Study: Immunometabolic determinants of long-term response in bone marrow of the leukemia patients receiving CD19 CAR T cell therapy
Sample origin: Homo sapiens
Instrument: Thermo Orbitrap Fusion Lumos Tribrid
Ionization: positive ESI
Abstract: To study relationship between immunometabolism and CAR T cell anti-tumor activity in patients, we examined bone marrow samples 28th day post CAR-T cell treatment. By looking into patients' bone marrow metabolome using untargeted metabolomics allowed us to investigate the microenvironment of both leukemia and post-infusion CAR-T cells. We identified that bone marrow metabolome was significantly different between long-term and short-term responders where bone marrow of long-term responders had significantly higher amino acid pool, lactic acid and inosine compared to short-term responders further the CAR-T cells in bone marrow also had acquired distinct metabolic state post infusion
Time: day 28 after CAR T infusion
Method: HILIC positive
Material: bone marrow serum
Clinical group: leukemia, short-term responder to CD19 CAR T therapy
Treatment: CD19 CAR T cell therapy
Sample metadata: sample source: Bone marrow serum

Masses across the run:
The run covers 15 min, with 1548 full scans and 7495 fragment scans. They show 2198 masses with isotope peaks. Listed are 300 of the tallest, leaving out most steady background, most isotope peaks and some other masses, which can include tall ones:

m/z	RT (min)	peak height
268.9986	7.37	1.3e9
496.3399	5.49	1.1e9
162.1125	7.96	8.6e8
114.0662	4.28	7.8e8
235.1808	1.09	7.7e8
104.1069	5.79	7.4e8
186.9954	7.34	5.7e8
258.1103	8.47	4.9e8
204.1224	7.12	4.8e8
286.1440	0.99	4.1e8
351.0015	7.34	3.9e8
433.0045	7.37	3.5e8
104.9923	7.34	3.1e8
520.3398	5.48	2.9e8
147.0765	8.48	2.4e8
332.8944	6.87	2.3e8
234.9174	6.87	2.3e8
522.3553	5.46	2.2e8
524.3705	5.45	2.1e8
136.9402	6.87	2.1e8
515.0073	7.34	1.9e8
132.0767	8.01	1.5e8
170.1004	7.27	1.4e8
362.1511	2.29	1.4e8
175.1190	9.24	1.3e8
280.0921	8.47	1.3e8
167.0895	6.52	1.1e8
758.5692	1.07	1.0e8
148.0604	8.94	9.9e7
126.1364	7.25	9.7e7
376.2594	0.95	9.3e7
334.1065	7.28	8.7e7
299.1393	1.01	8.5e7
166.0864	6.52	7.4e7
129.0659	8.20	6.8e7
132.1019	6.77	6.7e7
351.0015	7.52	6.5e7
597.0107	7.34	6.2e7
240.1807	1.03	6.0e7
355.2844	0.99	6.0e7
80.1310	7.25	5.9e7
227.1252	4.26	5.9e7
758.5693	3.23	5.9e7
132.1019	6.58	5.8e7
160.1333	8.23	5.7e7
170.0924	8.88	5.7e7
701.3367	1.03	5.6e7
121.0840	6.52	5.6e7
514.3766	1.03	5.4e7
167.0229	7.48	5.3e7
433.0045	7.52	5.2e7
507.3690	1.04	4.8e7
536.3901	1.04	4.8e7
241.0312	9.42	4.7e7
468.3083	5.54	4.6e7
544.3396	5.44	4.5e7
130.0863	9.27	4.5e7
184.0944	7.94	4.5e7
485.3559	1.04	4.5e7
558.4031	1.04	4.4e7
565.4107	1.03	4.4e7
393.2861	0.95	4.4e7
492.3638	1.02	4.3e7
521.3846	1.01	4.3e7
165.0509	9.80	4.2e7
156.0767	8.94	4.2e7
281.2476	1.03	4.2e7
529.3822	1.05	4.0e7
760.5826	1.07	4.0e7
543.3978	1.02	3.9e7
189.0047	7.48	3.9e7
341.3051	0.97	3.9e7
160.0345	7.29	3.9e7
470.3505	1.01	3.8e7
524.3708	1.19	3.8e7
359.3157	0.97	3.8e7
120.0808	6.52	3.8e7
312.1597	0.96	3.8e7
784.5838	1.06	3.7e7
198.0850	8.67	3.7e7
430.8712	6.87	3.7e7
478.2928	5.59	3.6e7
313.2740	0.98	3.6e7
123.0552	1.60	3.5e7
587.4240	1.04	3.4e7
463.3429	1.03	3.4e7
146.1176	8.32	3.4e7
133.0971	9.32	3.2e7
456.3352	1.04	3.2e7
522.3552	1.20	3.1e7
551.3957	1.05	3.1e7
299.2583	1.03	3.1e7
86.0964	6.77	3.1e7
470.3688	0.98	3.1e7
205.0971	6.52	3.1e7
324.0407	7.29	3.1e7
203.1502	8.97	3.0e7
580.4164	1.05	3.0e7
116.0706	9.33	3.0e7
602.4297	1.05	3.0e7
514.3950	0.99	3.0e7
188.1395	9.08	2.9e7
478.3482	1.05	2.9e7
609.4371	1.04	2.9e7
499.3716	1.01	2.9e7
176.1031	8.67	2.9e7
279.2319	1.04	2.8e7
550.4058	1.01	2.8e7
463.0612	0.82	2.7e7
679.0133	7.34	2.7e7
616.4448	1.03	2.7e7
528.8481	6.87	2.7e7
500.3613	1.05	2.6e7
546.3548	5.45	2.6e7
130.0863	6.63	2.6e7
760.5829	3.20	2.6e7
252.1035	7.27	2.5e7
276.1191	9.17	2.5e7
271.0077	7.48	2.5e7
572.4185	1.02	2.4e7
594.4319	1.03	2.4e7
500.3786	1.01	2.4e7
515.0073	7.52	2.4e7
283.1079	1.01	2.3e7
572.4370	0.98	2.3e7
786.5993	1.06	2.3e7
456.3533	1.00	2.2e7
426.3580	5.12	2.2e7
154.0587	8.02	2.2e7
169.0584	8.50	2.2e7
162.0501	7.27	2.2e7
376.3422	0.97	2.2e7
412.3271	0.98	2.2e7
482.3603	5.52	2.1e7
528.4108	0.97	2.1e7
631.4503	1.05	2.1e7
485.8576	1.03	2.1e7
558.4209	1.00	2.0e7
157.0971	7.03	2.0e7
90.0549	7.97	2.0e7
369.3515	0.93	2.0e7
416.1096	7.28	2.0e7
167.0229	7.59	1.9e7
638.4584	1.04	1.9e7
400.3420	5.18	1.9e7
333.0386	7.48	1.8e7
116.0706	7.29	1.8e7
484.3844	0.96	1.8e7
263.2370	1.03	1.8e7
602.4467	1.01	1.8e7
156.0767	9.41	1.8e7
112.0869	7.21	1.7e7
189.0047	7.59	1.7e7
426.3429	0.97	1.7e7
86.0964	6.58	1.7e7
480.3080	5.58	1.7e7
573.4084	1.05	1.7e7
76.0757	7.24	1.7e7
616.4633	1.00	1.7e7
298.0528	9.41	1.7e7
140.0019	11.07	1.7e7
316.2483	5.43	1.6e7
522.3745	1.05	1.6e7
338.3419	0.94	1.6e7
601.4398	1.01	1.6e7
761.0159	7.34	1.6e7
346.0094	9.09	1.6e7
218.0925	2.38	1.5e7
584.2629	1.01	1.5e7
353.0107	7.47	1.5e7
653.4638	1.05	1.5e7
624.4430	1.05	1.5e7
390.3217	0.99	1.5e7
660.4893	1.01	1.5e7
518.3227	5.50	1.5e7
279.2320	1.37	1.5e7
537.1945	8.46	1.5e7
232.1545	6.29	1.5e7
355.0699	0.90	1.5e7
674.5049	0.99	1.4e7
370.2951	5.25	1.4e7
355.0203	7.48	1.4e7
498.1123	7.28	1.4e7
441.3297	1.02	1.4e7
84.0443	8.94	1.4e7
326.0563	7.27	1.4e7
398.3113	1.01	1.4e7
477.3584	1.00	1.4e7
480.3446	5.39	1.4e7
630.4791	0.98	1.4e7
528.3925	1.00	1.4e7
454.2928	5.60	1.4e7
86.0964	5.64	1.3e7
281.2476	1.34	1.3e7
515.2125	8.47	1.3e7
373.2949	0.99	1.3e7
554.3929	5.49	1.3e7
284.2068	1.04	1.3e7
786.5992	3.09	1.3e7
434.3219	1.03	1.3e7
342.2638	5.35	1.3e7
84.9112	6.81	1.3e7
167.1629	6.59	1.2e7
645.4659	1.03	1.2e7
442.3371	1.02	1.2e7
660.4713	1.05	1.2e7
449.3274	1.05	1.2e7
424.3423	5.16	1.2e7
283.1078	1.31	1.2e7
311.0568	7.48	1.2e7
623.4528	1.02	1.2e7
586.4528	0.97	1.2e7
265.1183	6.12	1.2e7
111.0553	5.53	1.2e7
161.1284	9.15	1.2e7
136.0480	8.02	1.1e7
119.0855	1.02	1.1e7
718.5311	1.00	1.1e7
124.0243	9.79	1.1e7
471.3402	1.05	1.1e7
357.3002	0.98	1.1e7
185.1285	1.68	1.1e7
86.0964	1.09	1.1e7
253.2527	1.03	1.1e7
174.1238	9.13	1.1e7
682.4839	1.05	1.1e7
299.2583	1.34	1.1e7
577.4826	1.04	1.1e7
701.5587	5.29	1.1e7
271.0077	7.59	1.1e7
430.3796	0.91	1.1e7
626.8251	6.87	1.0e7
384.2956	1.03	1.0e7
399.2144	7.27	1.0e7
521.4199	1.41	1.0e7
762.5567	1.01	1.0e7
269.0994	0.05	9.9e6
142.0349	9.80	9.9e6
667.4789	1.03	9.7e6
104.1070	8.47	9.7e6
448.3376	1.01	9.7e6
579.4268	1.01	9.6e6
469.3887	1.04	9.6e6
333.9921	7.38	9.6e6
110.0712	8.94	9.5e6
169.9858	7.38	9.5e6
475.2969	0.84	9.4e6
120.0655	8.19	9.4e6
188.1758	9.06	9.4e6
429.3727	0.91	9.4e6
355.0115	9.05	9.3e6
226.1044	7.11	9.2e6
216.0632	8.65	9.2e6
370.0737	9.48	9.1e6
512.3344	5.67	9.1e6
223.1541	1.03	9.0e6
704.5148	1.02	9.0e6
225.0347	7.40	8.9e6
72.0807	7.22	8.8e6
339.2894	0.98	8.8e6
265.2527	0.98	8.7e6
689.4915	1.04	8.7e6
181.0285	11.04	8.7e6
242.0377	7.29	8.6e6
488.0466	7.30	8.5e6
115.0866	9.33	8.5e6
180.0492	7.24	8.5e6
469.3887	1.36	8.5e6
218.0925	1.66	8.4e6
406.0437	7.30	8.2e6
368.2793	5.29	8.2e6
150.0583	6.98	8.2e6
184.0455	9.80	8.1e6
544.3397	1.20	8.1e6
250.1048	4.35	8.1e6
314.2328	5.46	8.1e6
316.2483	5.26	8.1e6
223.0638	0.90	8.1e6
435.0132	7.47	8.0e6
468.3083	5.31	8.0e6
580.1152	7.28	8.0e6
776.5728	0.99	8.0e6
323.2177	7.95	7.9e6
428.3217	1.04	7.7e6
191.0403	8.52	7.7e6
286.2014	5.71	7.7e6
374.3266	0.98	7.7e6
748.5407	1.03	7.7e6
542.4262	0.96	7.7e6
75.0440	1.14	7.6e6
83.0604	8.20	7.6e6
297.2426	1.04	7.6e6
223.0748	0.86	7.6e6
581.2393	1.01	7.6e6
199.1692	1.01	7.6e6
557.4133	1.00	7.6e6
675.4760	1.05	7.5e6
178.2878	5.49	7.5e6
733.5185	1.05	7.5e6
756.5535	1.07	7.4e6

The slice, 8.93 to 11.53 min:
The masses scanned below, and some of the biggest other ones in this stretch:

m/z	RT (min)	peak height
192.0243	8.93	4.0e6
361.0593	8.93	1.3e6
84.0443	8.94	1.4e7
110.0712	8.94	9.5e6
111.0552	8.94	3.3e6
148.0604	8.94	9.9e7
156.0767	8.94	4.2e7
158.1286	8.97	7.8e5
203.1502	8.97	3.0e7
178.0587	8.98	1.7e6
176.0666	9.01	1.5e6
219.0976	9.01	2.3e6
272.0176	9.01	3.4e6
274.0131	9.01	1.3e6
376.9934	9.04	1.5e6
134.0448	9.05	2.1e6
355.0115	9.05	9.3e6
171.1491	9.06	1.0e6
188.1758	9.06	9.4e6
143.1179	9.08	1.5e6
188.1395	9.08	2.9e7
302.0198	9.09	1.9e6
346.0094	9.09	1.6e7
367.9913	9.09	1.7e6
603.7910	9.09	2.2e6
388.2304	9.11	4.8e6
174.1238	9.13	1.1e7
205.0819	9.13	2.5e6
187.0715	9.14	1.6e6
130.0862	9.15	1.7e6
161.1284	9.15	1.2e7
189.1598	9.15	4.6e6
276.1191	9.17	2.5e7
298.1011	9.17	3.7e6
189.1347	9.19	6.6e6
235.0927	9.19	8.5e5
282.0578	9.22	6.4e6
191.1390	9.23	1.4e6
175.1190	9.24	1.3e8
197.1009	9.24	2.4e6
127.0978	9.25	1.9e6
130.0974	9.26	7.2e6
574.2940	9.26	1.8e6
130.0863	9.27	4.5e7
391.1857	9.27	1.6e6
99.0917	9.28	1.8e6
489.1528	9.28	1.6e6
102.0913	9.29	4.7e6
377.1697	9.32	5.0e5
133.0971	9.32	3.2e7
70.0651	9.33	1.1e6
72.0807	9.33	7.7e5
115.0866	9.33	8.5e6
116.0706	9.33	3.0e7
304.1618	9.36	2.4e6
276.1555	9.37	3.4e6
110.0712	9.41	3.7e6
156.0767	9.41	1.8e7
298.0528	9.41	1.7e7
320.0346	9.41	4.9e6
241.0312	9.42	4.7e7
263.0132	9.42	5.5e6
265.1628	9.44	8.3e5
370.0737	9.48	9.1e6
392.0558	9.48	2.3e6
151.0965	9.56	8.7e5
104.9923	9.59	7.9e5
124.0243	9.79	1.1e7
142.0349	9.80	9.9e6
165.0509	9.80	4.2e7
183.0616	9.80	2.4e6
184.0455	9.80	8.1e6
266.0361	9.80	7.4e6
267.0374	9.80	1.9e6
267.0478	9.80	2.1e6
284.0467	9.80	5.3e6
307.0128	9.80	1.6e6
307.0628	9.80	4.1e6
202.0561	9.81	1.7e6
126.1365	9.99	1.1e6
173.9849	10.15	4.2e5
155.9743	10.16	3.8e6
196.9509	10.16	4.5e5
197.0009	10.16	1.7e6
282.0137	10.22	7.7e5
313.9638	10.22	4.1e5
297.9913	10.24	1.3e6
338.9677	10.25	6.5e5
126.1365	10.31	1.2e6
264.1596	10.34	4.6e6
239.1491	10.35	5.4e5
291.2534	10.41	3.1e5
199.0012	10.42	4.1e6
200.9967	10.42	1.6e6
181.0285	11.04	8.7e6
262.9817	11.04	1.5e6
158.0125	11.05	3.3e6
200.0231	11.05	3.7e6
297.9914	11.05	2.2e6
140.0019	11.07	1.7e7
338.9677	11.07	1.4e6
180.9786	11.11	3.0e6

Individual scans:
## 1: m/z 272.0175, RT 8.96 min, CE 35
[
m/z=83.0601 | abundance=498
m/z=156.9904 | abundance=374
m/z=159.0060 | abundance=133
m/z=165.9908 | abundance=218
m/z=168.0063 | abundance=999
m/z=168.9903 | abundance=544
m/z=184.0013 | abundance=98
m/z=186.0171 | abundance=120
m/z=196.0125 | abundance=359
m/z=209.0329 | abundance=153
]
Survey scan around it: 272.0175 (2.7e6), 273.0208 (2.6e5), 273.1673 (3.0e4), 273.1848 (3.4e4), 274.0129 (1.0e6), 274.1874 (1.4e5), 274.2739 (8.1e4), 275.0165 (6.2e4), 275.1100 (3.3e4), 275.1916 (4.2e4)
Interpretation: Neutral losses: C3H2O3 to 186.0171. Formula: undetermined. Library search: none.

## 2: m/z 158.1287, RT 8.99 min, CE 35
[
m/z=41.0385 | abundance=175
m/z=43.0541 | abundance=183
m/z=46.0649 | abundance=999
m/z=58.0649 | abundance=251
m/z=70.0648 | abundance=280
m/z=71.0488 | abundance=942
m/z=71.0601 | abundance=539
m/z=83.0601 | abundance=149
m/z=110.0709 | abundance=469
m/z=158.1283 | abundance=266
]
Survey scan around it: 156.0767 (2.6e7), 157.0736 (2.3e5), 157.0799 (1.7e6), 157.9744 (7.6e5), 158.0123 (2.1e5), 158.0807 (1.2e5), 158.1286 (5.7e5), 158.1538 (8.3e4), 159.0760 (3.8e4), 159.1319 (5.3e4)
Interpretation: Likely formula C7H15N3O ([M+H]+, ion C7H16N3O+). Estimated probability 0.87. The spectrum may be mixed.
Assigned peaks:
- 41.0385 C3H5+
- 43.0541 C3H7+
- 46.0649 C2H8N+
- 58.0649 C3H8N+
- 70.0648 C4H8N+ loss of C3H8N2O
- 71.0488 C4H7O+ loss of C3H9N3
- 71.0601 C3H7N2+ loss of C4H9NO
- 83.0601 C4H7N2+ loss of C3H9NO
- 110.0709 C5H8N3+
- 158.1283 C7H16N3O+ precursor

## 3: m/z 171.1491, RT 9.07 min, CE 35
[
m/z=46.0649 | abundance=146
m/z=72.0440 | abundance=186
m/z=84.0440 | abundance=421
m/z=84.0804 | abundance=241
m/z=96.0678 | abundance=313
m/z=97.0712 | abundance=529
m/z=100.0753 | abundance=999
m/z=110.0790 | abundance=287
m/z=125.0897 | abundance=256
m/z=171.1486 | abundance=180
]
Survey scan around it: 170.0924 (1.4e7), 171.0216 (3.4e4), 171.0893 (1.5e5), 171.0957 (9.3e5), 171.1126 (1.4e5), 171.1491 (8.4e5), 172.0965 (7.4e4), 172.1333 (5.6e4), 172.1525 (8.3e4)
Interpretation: Tentative composition C9H19N2O+. Estimated probability 0.77. The spectrum may be mixed.
Assigned peaks:
- 46.0649 C2H8N+
- 72.0440 C3H6NO+ loss of C6H13N
- 84.0440 C4H6NO+ loss of C5H13N
- 84.0804 C5H10N+ loss of C4H9NO
- 100.0753 C5H10NO+ loss of C4H9N
- 171.1486 C9H19N2O+ precursor

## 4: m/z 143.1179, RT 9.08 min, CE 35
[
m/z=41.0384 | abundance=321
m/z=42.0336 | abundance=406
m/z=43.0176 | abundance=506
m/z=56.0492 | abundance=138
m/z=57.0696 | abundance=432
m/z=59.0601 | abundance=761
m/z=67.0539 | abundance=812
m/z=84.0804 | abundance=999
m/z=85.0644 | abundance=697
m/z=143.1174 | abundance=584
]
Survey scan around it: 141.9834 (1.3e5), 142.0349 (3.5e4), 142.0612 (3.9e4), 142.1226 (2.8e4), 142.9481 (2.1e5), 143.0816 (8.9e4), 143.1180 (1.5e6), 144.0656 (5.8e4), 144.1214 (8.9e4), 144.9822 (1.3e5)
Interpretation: Likely formula C7H14N2O ([M+H]+, ion C7H15N2O+). Estimated probability 0.76.
Assigned peaks:
- 41.0384 C3H5+
- 42.0336 C2H4N+
- 43.0176 C2H3O+
- 56.0492 C3H6N+ loss of C4H9NO
- 57.0696 C4H9+ loss of C3H6N2O
- 59.0601 C2H7N2+ loss of C5H8O
- 67.0539 C5H7+ loss of C2H8N2O
- 84.0804 C5H10N+ loss of C2H5NO
- 85.0644 C5H9O+ loss of C2H6N2
- 143.1174 C7H15N2O+ precursor

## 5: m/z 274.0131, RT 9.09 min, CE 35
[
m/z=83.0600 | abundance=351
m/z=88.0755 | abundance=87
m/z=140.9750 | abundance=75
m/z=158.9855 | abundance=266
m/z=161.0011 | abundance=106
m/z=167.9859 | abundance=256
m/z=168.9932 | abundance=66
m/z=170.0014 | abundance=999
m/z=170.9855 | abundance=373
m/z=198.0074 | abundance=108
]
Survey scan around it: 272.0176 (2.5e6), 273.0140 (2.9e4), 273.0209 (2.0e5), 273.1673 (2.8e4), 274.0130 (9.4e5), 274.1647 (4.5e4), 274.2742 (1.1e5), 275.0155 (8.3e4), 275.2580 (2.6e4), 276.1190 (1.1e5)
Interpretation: Candidate ion formulas, none certain: C8H8N3O6S+, score 0.51. If right, neutral C8H7N3O6S, [M+H]+. Assuming C8H8N3O6S+: assigned product ions: 170.9855 C5H3N2O3S+, 170.0014 C5H4N3O2S+, 161.0011 C4H5N2O3S+, 158.9855 C4H3N2O3S+, 140.9750 C4HN2O2S+. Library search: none.

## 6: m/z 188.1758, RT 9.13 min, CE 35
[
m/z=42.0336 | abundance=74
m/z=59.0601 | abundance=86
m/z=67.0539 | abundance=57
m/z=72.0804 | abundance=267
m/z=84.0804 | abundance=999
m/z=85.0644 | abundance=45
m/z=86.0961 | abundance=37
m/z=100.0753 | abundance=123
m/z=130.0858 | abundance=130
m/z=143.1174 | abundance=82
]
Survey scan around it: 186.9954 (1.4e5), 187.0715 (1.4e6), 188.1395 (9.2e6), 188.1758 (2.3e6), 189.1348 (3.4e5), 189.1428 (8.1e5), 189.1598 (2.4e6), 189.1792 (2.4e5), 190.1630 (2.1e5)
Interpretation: Tentatively N1-Acetylspermidine, CC(=O)NCCCNCCCCN (C9H21N3O, [M+H]+). Estimated probability 0.51. Class: Carboximidic acids and derivatives. The spectrum may be mixed.
Possible structures for C9H21N3O [M+H]+ (probability):
- N1-Acetylspermidine, CC(=O)NCCCNCCCCN 51%
- 5-amino-N-(4-aminobutyl)pentanamide, NCCCCNC(=O)CCCCN 4%
- something else 45%
Assigned peaks:
- 42.0336 C2H4N+
- 59.0601 C2H7N2+
- 67.0539 C5H7+
- 72.0804 C4H10N+
- 84.0804 C5H10N+
- 85.0644 C5H9O+
- 100.0753 C5H10NO+ loss of C4H12N2
- 143.1174 C7H15N2O+ loss of C2H7N

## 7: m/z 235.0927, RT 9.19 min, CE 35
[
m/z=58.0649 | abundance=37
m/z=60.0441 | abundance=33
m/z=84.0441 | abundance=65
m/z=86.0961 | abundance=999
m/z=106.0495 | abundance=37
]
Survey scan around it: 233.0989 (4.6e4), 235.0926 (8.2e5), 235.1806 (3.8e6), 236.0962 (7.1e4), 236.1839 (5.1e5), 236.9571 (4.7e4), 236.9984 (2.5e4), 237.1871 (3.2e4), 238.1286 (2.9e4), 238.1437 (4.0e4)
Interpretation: Tentative composition C8H15N2O6+. Estimated probability 0.66. Class: Carboxylic acids and derivatives. The spectrum may be mixed.
Possible structures for C8H14N2O6 [M+H]+ (probability):
- H-glu-ser-oh, NC(CCC(=O)O)C(=O)NC(CO)C(=O)O 6%
- NC(CCC(=O)NC(CO)C(=O)O)C(=O)O 5%
- something else 89%
Assigned peaks:
- 84.0441 C4H6NO+
- 86.0961 C5H12N+

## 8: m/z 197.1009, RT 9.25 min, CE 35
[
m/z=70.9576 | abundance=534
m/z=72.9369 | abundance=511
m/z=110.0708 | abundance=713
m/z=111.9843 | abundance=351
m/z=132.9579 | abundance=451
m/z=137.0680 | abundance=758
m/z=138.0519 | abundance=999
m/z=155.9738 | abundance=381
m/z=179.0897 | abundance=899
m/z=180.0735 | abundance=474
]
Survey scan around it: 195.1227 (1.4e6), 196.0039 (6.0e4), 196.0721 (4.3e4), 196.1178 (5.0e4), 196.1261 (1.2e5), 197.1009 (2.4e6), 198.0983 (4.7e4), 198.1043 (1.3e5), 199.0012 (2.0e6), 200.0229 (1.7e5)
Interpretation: [M+Na]+ of C6H14N4O2; a weak lead is Arginine, NC(N)=NCCCC(N)C(=O)O or something close to it. Estimated probability 0.69.
Possible structures for C6H14N4O2 [M+Na]+ (probability):
- Arginine, NC(N)=NCCCC(N)C(=O)O 44%
- something else 56%
Assigned peaks:
- 110.0708 C5H8N3+
- 137.0680 C5H10N2NaO+ loss of CH4N2O
- 138.0519 C5H9NNaO2+ loss of CH5N3
- 179.0897 C6H12N4NaO+ loss of H2O
- 180.0735 C6H11N3NaO2+ loss of NH3

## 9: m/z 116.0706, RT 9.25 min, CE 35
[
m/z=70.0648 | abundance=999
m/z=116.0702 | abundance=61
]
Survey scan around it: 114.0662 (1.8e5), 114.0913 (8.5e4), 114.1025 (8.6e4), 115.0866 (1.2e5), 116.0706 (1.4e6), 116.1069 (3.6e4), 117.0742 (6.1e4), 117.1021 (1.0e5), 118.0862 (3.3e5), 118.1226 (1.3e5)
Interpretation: The ion is C5H10NO2+. Another ion of the same compound would help confirm this. Estimated probability 0.98.
Assigned peaks:
- 70.0648 C4H8N+ loss of CH2O2
- 116.0702 C5H10NO2+ precursor

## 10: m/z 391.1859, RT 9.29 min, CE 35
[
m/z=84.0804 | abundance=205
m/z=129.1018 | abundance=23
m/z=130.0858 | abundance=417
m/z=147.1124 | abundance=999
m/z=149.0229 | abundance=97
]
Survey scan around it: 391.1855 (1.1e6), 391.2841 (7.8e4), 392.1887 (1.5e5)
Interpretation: Candidate ion formulas, none certain: C20H27N2O6+, score 0.52. If right, neutral C20H26N2O6, [M+H]+. Assuming C20H27N2O6+: fragments: 149.0229 C8H5O3+, 147.1124 C6H15N2O2+, 130.0858 C6H12NO2+, 84.0804 C5H10N+. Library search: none.

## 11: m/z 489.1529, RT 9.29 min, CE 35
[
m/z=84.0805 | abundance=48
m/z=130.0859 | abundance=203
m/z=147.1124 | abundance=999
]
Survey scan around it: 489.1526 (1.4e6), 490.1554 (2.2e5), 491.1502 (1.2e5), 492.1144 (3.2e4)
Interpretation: Fragments with one fitting formula: 147.1124 C6H15N2O2+, 130.0859 C6H12NO2+. Formula: undetermined. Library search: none.

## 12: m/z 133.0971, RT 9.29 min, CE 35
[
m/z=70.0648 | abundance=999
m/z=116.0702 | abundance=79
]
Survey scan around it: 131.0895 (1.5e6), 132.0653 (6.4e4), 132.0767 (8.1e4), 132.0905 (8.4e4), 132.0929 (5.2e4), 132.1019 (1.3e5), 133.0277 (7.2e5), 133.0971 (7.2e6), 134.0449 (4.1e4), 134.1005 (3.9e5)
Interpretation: Likely Ornithine, NCCCC(N)C(=O)O (C5H12N2O2, [M+H]+). Estimated probability 0.83. Class: Carboxylic acids and derivatives.
Possible structures for C5H12N2O2 [M+H]+ (probability):
- Ornithine, NCCCC(N)C(=O)O 83%
- something else 17%
Assigned peaks:
- 70.0648 C4H8N+ loss of CH5NO2
- 116.0702 C5H10NO2+ loss of NH3

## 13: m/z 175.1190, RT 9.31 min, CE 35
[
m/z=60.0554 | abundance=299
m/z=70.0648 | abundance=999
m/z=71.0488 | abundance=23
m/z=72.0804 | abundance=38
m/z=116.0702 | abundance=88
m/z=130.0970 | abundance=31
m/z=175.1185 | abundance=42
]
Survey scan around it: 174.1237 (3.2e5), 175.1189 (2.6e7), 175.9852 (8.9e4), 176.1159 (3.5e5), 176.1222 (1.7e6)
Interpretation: Appears at about the same time as scan 8, and together they fit one molecule, C6H14N4O2, as [M+Na]+ there and [M+H]+ here. Putatively Arginine (C6H14N4O2, [M+H]+): C(CNC(=N)N)CC(N)C(=O)O. Belongs to Organic acids and derivatives > Carboxylic acids and derivatives.
Assigned peaks:
- 70.0648 C4H8N+
- 71.0488 C4H7O+
- 72.0804 C4H10N+
- 116.0702 C5H10NO2+ (*CCCC(N)C(=O)O)
- 130.0970 C5H12N3O+ loss of CH3NO
- 175.1185 C6H15N4O2+ precursor

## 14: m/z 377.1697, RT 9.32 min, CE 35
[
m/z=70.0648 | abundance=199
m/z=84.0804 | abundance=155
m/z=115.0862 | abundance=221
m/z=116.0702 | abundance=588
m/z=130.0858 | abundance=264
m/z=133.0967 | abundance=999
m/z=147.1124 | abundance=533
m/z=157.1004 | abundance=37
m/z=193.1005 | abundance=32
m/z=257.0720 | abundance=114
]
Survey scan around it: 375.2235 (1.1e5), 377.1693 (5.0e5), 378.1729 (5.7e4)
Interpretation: Candidate ion formulas, none certain: C13H26N6O5P+, score 0.69; C19H25N2O6+, score 0.10. If right, neutral C13H25N6O5P, [M+H]+. Assuming C13H26N6O5P+: fragments: 147.1124 C6H15N2O2+, 133.0967 C5H13N2O2+, 130.0858 C6H12NO2+, 116.0702 C5H10NO2+, 115.0862 C5H11N2O+, 84.0804 C5H10N+, 70.0648 C4H8N+. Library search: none.

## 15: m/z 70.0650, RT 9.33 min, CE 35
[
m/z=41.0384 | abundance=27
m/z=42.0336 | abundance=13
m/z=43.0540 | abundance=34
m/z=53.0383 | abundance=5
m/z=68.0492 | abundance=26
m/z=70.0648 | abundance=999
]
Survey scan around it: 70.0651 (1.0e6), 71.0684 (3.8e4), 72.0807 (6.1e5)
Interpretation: Appears at about the same time as scan 12, which has this ion among its fragments, so it may be a piece formed before the scan. Going by this scan only: The ion is C4H8N+. May be an in-source fragment. Estimated probability 0.99.
Assigned peaks:
- 41.0384 C3H5+ loss of CH3N
- 42.0336 C2H4N+ loss of C2H4
- 43.0540 C3H7+ loss of HCN
- 53.0383 C4H5+ loss of NH3
- 70.0648 C4H8N+ precursor

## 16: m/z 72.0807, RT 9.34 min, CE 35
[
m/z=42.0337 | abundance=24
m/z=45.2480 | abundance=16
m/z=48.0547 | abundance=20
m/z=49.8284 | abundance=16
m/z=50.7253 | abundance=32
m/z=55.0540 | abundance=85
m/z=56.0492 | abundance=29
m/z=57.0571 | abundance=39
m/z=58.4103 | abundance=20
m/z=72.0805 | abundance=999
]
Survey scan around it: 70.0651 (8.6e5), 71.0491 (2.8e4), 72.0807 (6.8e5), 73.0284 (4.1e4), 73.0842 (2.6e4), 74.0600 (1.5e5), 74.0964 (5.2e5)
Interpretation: Likely formula C4H9N ([M+H]+, ion C4H10N+). Estimated probability 0.84.
Possible structures for C4H9N [M+H]+ (probability):
- Pyrrolidine, C1CCNC1 14%
- something else 86%
Assigned peaks:
- 42.0337 C2H4N+ loss of C2H6
- 55.0540 C4H7+ loss of NH3
- 56.0492 C3H6N+ loss of CH4
- 72.0805 C4H10N+ precursor

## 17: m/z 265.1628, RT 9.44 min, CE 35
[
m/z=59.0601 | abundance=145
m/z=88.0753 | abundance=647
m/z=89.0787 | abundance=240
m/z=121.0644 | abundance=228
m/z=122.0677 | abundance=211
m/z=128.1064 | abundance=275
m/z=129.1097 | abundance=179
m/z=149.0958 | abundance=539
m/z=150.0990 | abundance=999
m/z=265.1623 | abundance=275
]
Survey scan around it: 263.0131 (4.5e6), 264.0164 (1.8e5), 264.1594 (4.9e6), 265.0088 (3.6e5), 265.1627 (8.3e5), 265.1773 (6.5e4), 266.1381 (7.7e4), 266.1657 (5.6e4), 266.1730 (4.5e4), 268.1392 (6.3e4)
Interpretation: Likely formula C15H21NO3 ([M+H]+, ion C15H22NO3+). Estimated probability 0.92. Class: Organooxygen compounds. The selected precursor is its M+1 isotope peak.

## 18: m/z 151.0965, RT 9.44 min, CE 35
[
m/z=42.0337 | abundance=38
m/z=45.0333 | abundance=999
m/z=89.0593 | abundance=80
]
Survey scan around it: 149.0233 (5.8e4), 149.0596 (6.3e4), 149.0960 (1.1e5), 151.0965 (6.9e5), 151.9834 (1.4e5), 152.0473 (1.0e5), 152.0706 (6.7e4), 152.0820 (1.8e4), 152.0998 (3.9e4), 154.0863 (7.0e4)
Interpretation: Likely Triethylene glycol, OCCOCCOCCO (C6H14O4, [M+H]+). Estimated probability 0.77. Class: Organooxygen compounds.
Possible structures for C6H14O4 [M+H]+ (probability):
- Triethylene glycol, OCCOCCOCCO 77%
- something else 23%
Assigned peaks:
- 45.0333 C2H5O+
- 89.0593 C4H9O2+ (*CCOCCO)

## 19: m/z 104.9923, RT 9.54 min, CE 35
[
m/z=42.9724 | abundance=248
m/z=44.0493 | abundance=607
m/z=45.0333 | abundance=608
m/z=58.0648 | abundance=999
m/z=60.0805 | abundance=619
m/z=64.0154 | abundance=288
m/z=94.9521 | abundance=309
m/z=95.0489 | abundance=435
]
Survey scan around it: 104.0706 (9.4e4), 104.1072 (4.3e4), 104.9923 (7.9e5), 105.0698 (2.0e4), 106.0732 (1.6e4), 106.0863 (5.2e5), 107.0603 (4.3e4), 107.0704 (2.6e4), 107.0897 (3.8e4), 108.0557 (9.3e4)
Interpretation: Formula: undetermined. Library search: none.

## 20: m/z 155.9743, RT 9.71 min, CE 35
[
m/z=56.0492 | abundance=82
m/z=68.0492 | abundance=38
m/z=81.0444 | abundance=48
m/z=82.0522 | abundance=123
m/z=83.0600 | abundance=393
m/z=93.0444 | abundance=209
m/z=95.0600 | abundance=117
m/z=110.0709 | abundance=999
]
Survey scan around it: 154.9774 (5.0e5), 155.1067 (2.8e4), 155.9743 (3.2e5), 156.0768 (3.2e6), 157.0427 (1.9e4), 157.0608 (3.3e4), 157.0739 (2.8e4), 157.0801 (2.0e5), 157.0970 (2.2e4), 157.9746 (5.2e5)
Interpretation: Formula: undetermined. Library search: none. The spectrum may be mixed.

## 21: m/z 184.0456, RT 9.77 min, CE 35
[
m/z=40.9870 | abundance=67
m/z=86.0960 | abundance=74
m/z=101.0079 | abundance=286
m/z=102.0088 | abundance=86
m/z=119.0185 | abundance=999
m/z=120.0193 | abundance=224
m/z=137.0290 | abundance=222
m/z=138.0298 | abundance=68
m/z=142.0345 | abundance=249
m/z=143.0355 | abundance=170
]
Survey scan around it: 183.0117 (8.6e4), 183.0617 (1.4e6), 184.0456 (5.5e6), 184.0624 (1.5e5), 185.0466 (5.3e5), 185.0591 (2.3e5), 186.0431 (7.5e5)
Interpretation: Neutral losses: C2H2O to 142.0345. Formula: undetermined. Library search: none.

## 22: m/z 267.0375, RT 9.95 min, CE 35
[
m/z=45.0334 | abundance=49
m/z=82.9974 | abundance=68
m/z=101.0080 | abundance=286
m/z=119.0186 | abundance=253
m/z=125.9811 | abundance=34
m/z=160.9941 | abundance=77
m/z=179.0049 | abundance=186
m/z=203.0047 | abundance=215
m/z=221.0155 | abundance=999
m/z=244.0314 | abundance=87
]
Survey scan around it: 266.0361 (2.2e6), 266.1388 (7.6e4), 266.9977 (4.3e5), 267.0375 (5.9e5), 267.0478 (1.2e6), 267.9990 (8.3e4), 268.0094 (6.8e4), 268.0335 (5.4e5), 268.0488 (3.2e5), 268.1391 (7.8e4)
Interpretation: Candidate ion formulas, none certain: C14H10ClF2O+, score 0.08. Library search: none. The spectrum may be mixed.

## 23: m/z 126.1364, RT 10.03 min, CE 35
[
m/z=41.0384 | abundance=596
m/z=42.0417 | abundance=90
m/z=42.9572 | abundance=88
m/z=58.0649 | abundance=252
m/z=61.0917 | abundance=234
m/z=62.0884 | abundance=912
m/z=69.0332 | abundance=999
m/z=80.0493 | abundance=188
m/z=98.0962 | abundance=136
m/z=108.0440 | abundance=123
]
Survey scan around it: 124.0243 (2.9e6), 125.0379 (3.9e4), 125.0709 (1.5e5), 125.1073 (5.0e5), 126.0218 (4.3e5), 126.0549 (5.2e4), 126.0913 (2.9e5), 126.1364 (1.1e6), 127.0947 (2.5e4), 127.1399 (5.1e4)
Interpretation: Formula: undetermined. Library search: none.

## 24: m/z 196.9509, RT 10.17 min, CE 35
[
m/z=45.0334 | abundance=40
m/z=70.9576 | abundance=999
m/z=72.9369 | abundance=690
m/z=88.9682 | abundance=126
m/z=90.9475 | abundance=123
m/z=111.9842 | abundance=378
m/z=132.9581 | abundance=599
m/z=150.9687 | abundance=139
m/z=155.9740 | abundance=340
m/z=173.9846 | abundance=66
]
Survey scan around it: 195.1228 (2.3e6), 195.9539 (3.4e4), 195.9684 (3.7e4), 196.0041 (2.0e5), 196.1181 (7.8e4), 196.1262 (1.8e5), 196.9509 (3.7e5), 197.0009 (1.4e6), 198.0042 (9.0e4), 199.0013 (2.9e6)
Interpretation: Reads as inorganic or metal-containing ion. Estimated probability 0.80. The spectrum may be mixed.

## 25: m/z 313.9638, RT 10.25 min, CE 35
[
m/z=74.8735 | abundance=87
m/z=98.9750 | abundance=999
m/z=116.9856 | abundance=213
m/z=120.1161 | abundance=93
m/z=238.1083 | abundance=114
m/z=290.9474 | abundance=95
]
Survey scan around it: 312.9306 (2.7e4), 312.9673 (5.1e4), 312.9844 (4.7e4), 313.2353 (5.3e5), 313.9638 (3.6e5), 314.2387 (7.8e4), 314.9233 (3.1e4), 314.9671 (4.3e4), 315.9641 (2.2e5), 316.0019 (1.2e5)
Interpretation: Reads as inorganic or metal-containing ion. Estimated probability 0.80. The spectrum may be mixed.

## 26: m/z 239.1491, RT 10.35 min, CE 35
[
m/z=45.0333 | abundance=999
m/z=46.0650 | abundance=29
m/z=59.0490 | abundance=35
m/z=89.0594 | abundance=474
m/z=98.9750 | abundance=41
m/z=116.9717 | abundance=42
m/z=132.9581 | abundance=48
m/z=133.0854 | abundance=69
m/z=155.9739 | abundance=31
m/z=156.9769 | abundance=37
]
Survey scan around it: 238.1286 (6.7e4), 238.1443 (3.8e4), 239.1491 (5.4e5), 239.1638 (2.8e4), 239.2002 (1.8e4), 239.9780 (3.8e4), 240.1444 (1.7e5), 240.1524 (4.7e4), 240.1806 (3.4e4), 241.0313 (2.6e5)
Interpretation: [M+H]+ of C10H22O6; probably pentaethylene glycol, OCCOCCOCCOCCOCCO or a near isomer. Estimated probability 0.79. Class: Organooxygen compounds.
Possible structures for C10H22O6 [M+H]+ (probability):
- pentaethylene glycol, OCCOCCOCCOCCOCCO 48%
- something else 52%
Assigned peaks:
- 45.0333 C2H5O+
- 89.0594 C4H9O2+
- 133.0854 C6H13O3+

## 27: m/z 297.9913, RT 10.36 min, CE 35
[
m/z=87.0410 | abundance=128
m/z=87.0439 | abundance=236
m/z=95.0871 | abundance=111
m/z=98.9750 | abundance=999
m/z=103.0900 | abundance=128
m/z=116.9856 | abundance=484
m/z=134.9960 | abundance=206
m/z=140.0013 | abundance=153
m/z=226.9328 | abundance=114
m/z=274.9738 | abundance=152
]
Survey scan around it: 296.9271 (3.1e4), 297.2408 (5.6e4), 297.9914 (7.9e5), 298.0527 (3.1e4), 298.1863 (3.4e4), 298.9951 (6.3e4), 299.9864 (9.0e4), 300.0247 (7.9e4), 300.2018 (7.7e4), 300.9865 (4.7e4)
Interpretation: Reads as inorganic or metal-containing ion. Estimated probability 0.80.

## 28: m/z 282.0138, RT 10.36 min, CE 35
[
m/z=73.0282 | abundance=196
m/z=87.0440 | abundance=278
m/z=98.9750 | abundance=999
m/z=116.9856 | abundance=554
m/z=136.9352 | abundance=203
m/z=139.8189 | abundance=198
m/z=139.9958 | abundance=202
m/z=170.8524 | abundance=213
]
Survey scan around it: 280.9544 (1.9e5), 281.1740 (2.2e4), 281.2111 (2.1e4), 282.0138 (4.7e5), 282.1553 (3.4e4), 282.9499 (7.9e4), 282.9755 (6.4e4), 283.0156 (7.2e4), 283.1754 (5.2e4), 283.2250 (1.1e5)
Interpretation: Reads as inorganic or metal-containing ion. Estimated probability 0.80.

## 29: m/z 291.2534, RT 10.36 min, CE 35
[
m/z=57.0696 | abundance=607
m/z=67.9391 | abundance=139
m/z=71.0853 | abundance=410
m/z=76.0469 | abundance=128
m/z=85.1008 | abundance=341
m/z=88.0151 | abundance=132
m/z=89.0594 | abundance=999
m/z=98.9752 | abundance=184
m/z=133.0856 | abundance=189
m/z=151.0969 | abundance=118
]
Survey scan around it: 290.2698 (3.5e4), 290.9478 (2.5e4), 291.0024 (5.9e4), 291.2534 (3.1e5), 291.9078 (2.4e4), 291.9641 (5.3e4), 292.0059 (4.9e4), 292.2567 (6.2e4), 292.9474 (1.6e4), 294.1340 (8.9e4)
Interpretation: [M+H]+ of C16H34O4; probably 2-[2-(2-decoxyethoxy)ethoxy]ethanol, CCCCCCCCCCOCCOCCOCCO or a near isomer. Estimated probability 0.71. Class: Organooxygen compounds.
Assigned peaks:
- 57.0696 C4H9+
- 71.0853 C5H11+
- 85.1008 C6H13+
- 151.0969 C6H15O4+

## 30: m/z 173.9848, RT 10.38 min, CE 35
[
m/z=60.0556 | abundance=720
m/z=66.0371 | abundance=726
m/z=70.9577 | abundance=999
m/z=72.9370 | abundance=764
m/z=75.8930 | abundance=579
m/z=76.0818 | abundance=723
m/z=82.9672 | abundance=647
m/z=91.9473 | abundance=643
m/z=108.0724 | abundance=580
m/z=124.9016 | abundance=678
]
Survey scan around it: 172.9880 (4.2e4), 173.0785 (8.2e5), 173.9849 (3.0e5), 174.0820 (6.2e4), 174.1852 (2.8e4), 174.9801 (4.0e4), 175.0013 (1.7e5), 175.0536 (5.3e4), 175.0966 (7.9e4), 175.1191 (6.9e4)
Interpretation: Reads as inorganic or metal-containing ion. Estimated probability 0.65.

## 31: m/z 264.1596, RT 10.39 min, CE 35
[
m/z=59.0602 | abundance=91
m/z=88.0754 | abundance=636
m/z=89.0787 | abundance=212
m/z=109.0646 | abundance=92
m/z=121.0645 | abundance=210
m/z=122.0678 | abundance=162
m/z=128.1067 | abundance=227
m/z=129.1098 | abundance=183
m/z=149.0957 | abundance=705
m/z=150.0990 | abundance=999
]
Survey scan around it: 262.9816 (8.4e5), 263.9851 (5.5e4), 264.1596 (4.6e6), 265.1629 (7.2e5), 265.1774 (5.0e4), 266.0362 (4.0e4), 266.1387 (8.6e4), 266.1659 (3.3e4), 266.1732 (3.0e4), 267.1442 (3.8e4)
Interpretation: Likely formula C15H21NO3 ([M+H]+, ion C15H22NO3+). Estimated probability 0.96.
Possible structures for C15H21NO3 [M+H]+ (probability):
- 1-(4-methoxyphenyl)-2-methyl-2-morpholin-4-ylpropan-1-one, COc1ccc(C(=O)C(C)(C)N2CCOCC2)cc1 27%
- 1-(3-methoxyphenyl)-2-methyl-2-morpholin-4-ylpropan-1-one, COc1cccc(C(=O)C(C)(C)N2CCOCC2)c1 5%
- 2-(4-methoxyphenyl)-2-methyl-1-morpholin-4-ylpropan-1-one, COc1ccc(C(C)(C)C(=O)N2CCOCC2)cc1 4%
- something else 64%
Assigned peaks:
- 88.0754 C4H10NO+
- 109.0646 C7H9O+
- 121.0645 C8H9O+
- 128.1067 C7H14NO+
- 149.0957 C10H13O+

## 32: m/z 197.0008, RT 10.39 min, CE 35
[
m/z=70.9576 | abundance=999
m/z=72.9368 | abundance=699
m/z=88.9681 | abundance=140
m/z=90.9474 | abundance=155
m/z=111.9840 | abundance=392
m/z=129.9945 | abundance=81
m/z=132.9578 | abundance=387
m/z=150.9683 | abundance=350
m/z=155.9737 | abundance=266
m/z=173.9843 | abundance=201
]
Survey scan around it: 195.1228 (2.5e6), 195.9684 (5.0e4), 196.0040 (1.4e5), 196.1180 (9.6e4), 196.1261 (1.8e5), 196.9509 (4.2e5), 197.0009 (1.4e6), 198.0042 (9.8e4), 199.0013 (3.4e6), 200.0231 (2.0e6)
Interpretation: Reads as inorganic or metal-containing ion. Estimated probability 0.80.

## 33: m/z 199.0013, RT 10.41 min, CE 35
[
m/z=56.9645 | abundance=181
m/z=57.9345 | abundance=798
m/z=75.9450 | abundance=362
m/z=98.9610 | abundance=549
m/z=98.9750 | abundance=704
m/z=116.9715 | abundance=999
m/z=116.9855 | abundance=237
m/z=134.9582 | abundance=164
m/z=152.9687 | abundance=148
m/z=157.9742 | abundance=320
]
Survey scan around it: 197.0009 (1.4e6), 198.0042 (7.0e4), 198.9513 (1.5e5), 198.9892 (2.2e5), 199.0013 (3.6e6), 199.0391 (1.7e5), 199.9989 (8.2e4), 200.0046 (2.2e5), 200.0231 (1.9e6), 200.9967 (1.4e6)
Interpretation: Reads as inorganic or metal-containing ion. Estimated probability 0.80.

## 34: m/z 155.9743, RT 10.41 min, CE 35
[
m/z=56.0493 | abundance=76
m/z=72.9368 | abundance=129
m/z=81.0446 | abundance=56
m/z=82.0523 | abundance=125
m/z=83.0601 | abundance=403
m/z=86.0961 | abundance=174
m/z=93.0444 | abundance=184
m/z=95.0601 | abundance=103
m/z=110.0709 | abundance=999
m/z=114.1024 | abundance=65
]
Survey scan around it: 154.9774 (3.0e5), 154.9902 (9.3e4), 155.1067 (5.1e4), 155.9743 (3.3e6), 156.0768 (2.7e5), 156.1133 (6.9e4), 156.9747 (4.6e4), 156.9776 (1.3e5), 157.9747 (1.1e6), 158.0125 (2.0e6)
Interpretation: Formula: undetermined. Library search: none.

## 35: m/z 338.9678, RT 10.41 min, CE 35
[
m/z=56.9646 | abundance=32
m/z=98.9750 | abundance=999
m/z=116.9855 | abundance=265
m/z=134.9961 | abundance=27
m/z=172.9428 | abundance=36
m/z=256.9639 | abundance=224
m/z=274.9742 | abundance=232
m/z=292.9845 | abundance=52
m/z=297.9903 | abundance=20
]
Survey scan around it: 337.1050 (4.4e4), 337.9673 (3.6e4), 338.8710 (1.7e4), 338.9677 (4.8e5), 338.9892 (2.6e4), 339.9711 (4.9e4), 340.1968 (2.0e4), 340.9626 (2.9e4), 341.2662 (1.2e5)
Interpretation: Reads as inorganic or metal-containing ion. Estimated probability 0.80.

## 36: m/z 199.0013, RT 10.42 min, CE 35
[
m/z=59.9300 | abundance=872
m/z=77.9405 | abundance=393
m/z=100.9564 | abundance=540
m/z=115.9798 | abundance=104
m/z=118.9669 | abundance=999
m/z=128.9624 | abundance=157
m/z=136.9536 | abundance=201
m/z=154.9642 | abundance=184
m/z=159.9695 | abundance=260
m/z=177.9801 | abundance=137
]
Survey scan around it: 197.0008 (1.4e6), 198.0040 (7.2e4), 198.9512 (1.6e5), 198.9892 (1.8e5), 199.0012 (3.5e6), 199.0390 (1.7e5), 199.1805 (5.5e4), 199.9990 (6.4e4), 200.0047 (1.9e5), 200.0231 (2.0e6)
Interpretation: Reads as inorganic or metal-containing ion. Estimated probability 0.80.

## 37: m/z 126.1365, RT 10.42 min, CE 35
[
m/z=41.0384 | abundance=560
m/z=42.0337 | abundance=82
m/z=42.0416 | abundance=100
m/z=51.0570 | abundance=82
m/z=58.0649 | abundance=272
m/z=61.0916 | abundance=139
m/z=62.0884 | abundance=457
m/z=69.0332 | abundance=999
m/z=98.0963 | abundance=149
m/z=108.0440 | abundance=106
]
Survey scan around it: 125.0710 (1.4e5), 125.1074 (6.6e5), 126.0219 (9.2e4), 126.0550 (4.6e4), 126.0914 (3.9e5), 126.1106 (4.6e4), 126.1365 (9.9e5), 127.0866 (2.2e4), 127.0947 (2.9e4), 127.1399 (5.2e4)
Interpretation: Formula: undetermined. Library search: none.

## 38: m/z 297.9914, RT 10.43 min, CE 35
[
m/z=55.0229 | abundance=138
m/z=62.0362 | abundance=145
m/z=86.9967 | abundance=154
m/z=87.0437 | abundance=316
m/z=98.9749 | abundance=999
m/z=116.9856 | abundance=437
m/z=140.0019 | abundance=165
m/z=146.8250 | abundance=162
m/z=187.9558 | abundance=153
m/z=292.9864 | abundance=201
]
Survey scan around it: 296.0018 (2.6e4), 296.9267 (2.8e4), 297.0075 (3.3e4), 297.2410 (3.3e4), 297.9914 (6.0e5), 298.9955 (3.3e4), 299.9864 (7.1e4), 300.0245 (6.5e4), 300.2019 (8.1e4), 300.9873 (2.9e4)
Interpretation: Reads as inorganic or metal-containing ion. Estimated probability 0.80.

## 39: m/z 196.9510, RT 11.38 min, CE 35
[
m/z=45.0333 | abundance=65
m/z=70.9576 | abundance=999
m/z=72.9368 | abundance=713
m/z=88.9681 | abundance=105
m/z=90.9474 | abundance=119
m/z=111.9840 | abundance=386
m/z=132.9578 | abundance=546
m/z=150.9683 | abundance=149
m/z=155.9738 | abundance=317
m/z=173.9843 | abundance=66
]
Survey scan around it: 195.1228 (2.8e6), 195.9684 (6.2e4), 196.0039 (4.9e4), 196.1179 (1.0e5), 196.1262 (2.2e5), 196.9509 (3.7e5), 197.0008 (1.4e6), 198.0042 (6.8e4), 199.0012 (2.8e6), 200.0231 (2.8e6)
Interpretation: Reads as inorganic or metal-containing ion. Estimated probability 0.80. The spectrum may be mixed.

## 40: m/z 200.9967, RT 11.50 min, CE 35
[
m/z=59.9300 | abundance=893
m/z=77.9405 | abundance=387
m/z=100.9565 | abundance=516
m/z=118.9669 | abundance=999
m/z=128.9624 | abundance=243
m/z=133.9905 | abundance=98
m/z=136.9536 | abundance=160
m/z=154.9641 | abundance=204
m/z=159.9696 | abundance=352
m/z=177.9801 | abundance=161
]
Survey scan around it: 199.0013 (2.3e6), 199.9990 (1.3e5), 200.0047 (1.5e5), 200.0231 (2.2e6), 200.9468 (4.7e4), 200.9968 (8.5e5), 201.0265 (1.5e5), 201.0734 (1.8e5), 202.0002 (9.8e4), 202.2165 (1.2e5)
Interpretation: Reads as inorganic or metal-containing ion. Estimated probability 0.80.

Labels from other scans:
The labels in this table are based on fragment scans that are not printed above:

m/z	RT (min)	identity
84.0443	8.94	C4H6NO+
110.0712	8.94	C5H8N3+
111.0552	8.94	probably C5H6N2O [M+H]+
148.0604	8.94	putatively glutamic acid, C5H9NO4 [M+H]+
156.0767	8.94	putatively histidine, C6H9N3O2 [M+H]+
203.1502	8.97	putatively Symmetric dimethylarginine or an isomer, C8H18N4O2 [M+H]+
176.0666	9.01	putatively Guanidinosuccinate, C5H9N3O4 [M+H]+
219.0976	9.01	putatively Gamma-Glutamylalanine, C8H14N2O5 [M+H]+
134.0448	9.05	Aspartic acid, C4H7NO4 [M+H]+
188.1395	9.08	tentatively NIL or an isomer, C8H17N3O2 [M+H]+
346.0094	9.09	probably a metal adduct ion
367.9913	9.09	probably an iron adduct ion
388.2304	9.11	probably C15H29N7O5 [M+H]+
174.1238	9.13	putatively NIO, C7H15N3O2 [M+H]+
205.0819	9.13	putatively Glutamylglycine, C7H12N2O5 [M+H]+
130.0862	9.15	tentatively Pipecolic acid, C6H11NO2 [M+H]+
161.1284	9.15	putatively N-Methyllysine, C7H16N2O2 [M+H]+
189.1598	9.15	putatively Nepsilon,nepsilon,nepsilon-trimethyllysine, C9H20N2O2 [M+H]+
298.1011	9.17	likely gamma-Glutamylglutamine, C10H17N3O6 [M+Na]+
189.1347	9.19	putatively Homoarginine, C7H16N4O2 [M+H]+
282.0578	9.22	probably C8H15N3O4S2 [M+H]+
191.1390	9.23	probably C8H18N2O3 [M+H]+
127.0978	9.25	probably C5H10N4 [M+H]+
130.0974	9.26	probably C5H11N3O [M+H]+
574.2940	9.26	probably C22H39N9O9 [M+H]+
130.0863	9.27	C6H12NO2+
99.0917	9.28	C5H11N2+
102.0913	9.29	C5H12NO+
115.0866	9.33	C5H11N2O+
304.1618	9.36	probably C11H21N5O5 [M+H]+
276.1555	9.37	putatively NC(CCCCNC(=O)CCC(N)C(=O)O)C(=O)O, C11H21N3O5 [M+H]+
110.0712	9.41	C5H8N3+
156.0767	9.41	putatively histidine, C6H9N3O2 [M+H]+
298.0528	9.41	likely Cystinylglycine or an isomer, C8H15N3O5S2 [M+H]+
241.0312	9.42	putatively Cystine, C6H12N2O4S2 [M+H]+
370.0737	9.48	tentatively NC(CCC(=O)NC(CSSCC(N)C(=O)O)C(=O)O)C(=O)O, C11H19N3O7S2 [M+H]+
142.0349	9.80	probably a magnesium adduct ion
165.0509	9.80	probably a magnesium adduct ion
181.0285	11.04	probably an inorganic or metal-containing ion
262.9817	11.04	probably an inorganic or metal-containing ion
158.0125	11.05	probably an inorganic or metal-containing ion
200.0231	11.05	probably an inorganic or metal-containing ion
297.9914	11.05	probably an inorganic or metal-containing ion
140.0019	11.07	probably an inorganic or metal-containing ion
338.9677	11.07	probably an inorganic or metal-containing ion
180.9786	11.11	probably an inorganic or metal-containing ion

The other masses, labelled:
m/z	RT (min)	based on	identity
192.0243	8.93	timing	probably [M+2Na-H]+ of the molecule that gives 148.0604 (putatively glutamic acid)
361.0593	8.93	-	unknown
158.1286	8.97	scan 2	probably C7H15N3O [M+H]+ (the spectrum may be mixed)
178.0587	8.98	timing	probably [M+Na]+ of the molecule that gives 156.0767 (putatively histidine)
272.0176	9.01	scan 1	unknown
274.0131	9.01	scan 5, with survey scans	probably an isotope peak of 272.0176
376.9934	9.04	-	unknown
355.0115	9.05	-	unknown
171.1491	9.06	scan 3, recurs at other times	tentatively C9H19N2O+ (the spectrum may be mixed) (perhaps background, or a peak's tail)
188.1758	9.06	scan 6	tentatively N1-Acetylspermidine, C9H21N3O [M+H]+ (the spectrum may be mixed)
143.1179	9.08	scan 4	probably C7H14N2O [M+H]+
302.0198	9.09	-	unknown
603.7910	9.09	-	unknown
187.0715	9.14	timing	probably [M+H-H2O]+ of the molecule that gives 205.0819 (putatively Glutamylglycine)
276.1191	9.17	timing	probably [M+H]+ of the molecule that gives 298.1011 (likely gamma-Glutamylglutamine)
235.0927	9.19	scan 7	tentatively C8H15N2O6+ (the spectrum may be mixed)
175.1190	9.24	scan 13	putatively Arginine, C6H14N4O2 [M+H]+
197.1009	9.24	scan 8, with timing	probably [M+Na]+ of the molecule that gives 175.1190 (putatively Arginine)
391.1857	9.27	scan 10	unknown
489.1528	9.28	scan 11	unknown
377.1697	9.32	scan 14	unknown
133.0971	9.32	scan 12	likely Ornithine, C5H12N2O2 [M+H]+
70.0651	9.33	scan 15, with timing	C4H8N+, probably an in-source fragment of the molecule that gives 133.0971 (likely Ornithine)
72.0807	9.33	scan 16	probably C4H9N [M+H]+
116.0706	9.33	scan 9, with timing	probably [M+H-NH3]+ of the molecule that gives 133.0971 (likely Ornithine)
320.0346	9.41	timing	probably [M+Na]+ of the molecule that gives 298.0528 (likely Cystinylglycine or an isomer)
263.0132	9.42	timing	probably [M+Na]+ of the molecule that gives 241.0312 (putatively Cystine)
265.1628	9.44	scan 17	perhaps an isotope peak of C15H22NO3+
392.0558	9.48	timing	probably [M+Na]+ of the molecule that gives 370.0737 (tentatively NC(CCC(=O)NC(CSSCC(N)C(=O)O)C(=O)O)C(=O)O)
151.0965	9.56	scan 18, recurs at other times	likely Triethylene glycol, C6H14O4 [M+H]+, usually a lab contaminant (perhaps background, or a peak's tail)
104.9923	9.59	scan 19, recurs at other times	unknown (perhaps background, or a peak's tail)
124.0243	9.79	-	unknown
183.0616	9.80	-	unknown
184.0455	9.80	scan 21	unknown
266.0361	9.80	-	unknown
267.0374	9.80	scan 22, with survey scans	probably an isotope peak of 266.0361
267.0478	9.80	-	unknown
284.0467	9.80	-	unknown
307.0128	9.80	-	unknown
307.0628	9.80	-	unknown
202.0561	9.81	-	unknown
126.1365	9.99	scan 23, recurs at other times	unknown (perhaps background, or a peak's tail)
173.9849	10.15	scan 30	probably an inorganic or metal-containing ion
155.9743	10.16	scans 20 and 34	unknown
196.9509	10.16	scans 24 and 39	probably an inorganic or metal-containing ion
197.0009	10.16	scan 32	probably an inorganic or metal-containing ion
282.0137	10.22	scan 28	probably an inorganic or metal-containing ion
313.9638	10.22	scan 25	probably an inorganic or metal-containing ion
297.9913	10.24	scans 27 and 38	probably an inorganic or metal-containing ion
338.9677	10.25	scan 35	probably an inorganic or metal-containing ion
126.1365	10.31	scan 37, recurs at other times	unknown (perhaps background, or a peak's tail)
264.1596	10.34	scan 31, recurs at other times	probably C15H21NO3 [M+H]+ (perhaps background, or a peak's tail)
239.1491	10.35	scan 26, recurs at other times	likely pentaethylene glycol or an isomer, C10H22O6 [M+H]+, usually a lab contaminant (perhaps background, or a peak's tail)
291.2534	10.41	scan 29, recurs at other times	likely 2-[2-(2-decoxyethoxy)ethoxy]ethanol or an isomer, C16H34O4 [M+H]+, usually a lab contaminant (perhaps background, or a peak's tail)
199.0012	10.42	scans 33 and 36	probably an inorganic or metal-containing ion
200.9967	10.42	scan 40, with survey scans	probably an isotope peak of 199.0012

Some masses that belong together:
- At 8.94 min, 2 masses probably come from one molecule, putatively glutamic acid (C5H9NO4): 148.0604 [M+H]+ and 192.0243 [M+2Na-H]+.
- At 8.94 min, 2 masses probably come from one molecule, putatively histidine (C6H9N3O2): 156.0767 [M+H]+ and 178.0587 [M+Na]+.
- At 9.13 min, 2 masses probably come from one molecule, putatively Glutamylglycine (C7H12N2O5): 205.0819 [M+H]+ and 187.0715 [M+H-H2O]+.
- At 9.17 min, 2 masses probably come from one molecule, likely gamma-Glutamylglutamine (C10H17N3O6): 298.1011 [M+Na]+ and 276.1191 [M+H]+.
- At 9.24 min, 2 masses probably come from one molecule, putatively Arginine (C6H14N4O2): 175.1190 [M+H]+ and 197.1009 [M+Na]+.
- At 9.32 min, 3 masses probably come from one molecule, likely Ornithine (C5H12N2O2): 133.0971 [M+H]+, 116.0706 [M+H-NH3]+ and 70.0651 fragment.
- At 9.41 min, 2 masses probably come from one molecule, likely Cystinylglycine or an isomer (C8H15N3O5S2): 298.0528 [M+H]+ and 320.0346 [M+Na]+.
- At 9.42 min, 2 masses probably come from one molecule, putatively Cystine (C6H12N2O4S2): 241.0312 [M+H]+ and 263.0132 [M+Na]+.
- At 9.48 min, 2 masses probably come from one molecule, tentatively NC(CCC(=O)NC(CSSCC(N)C(=O)O)C(=O)O)C(=O)O (C11H19N3O7S2): 370.0737 [M+H]+ and 392.0558 [M+Na]+.